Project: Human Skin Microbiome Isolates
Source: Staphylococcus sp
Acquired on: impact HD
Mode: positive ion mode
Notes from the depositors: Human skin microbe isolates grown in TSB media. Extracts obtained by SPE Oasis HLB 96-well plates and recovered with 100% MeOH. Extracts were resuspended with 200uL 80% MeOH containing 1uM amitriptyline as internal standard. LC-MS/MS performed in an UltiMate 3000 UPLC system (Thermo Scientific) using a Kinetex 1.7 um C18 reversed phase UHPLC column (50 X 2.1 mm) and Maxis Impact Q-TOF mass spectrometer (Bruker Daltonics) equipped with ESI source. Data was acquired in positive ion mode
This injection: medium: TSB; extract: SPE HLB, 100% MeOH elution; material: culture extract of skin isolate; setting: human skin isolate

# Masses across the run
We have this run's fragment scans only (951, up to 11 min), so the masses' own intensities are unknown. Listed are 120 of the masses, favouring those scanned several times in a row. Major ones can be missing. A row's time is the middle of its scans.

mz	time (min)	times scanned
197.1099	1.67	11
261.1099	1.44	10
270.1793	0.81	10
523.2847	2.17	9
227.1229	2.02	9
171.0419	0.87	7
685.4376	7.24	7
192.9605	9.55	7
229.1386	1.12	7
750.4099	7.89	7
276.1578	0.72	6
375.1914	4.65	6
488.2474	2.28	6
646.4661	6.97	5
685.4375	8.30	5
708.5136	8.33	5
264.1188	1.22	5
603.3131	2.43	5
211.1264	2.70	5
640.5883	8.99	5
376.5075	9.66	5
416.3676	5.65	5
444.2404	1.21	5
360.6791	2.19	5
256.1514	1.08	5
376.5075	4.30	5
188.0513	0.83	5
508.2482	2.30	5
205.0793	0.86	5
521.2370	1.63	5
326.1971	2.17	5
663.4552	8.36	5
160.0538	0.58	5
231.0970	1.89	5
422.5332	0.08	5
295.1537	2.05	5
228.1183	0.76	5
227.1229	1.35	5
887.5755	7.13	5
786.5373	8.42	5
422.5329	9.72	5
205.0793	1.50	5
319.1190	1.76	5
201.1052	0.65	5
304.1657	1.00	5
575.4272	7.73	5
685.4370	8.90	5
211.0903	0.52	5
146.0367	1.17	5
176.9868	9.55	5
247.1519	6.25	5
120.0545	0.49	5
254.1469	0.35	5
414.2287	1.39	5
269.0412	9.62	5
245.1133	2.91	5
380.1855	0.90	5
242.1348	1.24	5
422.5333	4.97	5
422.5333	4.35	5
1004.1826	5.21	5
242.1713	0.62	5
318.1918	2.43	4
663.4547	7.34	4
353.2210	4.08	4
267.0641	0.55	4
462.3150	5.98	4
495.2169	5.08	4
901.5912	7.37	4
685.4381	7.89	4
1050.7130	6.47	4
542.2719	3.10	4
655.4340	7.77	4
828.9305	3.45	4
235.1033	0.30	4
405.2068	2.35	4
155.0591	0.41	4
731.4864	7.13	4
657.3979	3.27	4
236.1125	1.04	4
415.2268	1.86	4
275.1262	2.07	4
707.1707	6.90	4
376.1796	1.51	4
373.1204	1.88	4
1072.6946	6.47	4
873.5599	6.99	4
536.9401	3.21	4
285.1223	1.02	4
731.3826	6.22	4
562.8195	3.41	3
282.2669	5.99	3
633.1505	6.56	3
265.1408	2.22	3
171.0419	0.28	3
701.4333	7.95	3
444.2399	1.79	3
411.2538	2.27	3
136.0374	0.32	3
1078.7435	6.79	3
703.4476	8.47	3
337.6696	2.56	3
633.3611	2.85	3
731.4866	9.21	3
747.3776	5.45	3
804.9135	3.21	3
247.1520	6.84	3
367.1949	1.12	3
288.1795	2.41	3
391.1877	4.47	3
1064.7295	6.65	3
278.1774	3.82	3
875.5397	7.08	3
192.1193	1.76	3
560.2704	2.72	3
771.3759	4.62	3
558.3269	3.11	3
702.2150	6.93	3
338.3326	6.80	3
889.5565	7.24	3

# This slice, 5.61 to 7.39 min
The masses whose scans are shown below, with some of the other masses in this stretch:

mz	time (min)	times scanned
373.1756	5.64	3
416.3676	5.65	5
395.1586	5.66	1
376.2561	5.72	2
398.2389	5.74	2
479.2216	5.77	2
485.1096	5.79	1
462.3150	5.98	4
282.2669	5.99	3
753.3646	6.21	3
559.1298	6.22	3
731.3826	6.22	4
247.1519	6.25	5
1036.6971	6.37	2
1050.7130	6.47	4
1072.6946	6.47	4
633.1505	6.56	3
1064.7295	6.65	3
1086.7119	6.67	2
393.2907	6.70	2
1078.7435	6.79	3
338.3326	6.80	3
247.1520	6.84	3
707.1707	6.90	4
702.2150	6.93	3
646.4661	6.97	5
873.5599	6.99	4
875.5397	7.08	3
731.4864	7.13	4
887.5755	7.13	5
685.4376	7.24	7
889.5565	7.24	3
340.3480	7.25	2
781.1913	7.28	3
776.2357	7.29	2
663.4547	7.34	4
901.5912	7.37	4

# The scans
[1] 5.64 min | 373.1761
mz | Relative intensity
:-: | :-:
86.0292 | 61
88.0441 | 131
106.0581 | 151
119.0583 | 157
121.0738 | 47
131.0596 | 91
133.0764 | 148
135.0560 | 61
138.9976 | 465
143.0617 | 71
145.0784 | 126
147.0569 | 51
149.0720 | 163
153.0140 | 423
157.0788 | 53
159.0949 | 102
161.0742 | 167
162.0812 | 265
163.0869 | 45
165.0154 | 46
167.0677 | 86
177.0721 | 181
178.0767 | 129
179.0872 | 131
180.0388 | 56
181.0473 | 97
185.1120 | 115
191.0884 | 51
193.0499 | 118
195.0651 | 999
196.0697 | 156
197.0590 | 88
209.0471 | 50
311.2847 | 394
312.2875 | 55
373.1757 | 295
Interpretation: Ion formula probably C20H25N2O5+. This ion alone may not settle the call. Some main peaks are unassigned, so the spectrum may be mixed.

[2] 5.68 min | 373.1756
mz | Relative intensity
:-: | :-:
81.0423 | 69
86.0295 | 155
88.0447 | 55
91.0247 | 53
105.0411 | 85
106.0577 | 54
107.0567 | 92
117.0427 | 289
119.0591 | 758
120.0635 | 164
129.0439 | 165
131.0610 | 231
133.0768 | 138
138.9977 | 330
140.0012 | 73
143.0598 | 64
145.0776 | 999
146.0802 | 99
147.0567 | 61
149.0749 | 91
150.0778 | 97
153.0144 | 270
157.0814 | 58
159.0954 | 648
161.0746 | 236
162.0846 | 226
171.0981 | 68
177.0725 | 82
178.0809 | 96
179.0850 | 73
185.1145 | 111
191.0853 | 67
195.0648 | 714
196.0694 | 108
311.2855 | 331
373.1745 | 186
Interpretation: Ion formula probably C20H25N2O5+. This ion alone may not settle the call. Some main peaks are unassigned, so the spectrum may be mixed.

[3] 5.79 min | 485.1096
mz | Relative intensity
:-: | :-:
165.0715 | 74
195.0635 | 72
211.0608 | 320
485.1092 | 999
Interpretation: Likely siloxane background ion. A better scan would help confirm this.

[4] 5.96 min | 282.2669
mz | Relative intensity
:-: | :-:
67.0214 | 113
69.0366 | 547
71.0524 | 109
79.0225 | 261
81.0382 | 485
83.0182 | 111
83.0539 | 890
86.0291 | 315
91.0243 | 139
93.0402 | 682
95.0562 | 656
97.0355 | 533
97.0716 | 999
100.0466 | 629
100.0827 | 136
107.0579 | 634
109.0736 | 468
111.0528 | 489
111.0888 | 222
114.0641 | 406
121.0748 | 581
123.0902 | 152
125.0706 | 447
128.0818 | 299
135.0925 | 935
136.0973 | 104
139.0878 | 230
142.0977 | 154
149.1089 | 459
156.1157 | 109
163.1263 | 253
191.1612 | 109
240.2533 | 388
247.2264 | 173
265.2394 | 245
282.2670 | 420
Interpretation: Losses from the precursor: NH3 to 265.2394.

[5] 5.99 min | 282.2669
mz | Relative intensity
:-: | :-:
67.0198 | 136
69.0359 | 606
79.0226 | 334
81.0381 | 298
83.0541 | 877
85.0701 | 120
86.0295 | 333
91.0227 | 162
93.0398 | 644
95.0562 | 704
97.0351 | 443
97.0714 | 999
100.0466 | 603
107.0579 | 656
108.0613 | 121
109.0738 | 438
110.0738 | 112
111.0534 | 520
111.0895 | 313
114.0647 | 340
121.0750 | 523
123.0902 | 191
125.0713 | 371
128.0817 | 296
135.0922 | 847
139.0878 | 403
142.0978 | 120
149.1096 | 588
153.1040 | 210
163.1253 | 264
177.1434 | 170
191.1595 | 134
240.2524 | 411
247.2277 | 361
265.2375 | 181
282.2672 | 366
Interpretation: No confident match or formula.

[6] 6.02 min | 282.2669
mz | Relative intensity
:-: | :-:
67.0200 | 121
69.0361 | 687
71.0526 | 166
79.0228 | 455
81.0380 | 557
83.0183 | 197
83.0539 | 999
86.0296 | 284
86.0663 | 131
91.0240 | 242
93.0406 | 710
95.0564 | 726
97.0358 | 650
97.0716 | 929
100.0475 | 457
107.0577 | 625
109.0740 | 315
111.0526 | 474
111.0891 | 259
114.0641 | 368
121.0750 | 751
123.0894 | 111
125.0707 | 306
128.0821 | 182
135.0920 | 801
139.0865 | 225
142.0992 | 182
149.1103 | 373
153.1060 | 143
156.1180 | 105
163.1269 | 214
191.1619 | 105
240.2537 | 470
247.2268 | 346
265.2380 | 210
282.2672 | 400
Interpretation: No annotation.

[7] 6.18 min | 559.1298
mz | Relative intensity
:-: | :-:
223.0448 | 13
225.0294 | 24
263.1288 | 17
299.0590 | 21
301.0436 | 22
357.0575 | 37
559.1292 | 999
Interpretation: Ion formula probably C26H25ClN6NaO3S+. A better scan would help confirm this.
Ranked candidates for C26H25ClN6O3S [M+Na]+:
  N#CCCN(C1CCCC1)S(=O)(=O)c1ccc(Nc2ncc3c(n2)-c2ccc(Cl)cc2NC(=O)C3)cc1, p=8%
  [C-]#[N+]CCN(C1CCCC1)S(=O)(=O)c1ccc(Nc2ncc3c(n2)-c2ccc(Cl)cc2NC(=O)C3)cc1, p=3%
  something else, p=89%

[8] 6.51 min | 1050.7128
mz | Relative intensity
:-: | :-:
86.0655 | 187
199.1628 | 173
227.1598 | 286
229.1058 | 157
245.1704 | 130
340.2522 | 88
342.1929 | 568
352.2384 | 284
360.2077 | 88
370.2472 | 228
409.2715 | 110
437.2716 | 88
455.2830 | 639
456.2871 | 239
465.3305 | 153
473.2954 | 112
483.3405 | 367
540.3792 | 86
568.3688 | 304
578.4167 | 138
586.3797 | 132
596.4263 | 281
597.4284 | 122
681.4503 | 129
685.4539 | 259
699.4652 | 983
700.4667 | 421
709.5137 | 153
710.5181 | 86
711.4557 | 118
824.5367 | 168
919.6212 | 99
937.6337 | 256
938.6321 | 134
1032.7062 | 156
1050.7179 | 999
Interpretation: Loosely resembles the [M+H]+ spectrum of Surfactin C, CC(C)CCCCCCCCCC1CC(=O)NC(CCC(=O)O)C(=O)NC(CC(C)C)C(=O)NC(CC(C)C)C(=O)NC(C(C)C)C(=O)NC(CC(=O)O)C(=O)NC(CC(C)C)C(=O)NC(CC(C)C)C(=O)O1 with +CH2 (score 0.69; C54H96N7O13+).

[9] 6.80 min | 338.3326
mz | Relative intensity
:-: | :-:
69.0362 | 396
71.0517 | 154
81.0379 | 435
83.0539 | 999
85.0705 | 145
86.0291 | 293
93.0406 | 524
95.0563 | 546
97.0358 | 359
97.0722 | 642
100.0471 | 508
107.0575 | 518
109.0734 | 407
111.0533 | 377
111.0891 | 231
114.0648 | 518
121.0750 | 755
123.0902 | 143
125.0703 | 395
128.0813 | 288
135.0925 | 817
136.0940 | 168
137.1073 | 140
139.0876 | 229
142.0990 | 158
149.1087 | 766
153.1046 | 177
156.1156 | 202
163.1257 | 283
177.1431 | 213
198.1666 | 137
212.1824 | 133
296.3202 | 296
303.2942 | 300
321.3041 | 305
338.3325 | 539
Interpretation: Losses from the precursor: H2O + NH3 to 303.2942. Fragments with one fitting formula: 137.1073 C8H13N2+, 128.0813 C5H10N3O+.

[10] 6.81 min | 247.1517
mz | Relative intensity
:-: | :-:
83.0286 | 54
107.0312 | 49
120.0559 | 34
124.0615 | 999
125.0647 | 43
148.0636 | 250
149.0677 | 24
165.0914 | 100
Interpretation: Unknown.

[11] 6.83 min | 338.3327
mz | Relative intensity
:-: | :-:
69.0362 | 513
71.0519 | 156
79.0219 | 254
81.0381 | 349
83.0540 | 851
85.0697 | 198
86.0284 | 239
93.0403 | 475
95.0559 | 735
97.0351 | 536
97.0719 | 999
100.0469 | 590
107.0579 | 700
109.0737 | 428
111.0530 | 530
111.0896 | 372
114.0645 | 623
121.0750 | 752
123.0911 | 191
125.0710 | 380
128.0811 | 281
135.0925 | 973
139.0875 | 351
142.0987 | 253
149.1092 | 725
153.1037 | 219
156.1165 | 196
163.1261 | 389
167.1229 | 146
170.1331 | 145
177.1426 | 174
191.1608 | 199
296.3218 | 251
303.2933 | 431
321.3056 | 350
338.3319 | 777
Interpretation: Losses from the precursor: NH3 to 321.3056, C2H2O to 296.3218. Fragments with one fitting formula: 125.0710 C6H9N2O+.

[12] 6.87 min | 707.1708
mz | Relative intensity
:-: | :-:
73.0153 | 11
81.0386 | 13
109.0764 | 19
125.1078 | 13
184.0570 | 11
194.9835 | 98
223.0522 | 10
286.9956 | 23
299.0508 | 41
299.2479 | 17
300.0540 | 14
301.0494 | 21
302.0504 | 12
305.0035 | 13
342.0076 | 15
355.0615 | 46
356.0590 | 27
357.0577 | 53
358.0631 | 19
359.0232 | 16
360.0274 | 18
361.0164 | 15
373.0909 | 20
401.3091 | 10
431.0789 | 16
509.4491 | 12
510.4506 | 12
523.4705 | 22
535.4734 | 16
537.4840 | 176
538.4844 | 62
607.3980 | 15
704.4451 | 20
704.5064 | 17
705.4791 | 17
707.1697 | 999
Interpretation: Fragments with one fitting formula: 125.1078 C7H13N2+, 109.0764 C6H9N2+.

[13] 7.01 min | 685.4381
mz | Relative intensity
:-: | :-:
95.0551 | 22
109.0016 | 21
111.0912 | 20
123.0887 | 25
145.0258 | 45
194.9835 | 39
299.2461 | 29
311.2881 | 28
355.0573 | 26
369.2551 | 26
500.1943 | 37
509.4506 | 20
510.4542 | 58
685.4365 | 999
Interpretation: Composition C42H63NaO4P+; not identified further. This ion alone may not settle the call.

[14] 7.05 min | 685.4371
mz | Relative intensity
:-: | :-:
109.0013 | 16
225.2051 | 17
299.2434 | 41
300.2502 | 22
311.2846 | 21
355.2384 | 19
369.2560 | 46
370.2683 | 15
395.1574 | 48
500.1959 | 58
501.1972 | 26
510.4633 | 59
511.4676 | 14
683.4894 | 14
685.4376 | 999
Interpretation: Ion formula probably C37H67O7P2+. A better scan would help confirm this.

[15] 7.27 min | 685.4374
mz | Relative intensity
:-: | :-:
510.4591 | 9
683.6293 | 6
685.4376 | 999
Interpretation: Ion formula probably C37H67O7P2+. A better scan would help confirm this.

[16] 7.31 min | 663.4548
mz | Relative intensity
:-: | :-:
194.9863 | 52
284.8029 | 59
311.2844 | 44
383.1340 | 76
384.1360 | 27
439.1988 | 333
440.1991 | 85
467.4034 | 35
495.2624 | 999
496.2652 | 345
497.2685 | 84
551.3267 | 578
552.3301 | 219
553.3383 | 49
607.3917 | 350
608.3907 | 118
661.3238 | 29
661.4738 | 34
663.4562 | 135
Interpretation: Composition C42H64O4P+; not identified further. A better scan would help confirm this.

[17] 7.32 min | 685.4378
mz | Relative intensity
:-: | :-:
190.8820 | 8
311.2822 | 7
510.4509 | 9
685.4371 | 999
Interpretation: Ion formula probably C37H67O7P2+. A better scan would help confirm this.

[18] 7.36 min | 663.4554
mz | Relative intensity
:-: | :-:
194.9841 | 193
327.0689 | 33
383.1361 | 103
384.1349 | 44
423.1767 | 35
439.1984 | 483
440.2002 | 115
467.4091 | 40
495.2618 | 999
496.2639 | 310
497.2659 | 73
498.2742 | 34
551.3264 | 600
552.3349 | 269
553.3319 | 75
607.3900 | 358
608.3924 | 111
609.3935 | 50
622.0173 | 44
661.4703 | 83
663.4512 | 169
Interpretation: Composition C42H64O4P+; not identified further. A better scan would help confirm this.

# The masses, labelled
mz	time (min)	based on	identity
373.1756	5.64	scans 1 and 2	tentatively C20H25N2O5+ (the spectrum may be mixed)
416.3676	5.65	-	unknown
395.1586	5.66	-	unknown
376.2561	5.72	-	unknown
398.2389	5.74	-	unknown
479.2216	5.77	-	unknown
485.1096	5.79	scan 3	probably a siloxane background ion
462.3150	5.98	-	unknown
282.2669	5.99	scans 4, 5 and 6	unknown
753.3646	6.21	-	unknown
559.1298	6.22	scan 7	tentatively C26H25ClN6NaO3S+
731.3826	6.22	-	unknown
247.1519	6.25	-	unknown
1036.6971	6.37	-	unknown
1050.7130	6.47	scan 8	unknown
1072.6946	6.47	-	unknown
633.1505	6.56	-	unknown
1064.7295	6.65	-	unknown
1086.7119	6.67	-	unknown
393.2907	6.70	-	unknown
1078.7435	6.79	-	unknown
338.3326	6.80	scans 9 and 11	unknown
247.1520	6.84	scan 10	unknown
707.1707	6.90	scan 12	unknown
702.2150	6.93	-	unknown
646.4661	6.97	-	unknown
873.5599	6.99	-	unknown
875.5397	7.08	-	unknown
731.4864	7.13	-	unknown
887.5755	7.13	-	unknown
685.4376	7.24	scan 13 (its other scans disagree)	probably C42H63NaO4P+
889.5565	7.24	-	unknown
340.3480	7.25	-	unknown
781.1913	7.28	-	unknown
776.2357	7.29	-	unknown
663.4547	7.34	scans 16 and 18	probably C42H64O4P+
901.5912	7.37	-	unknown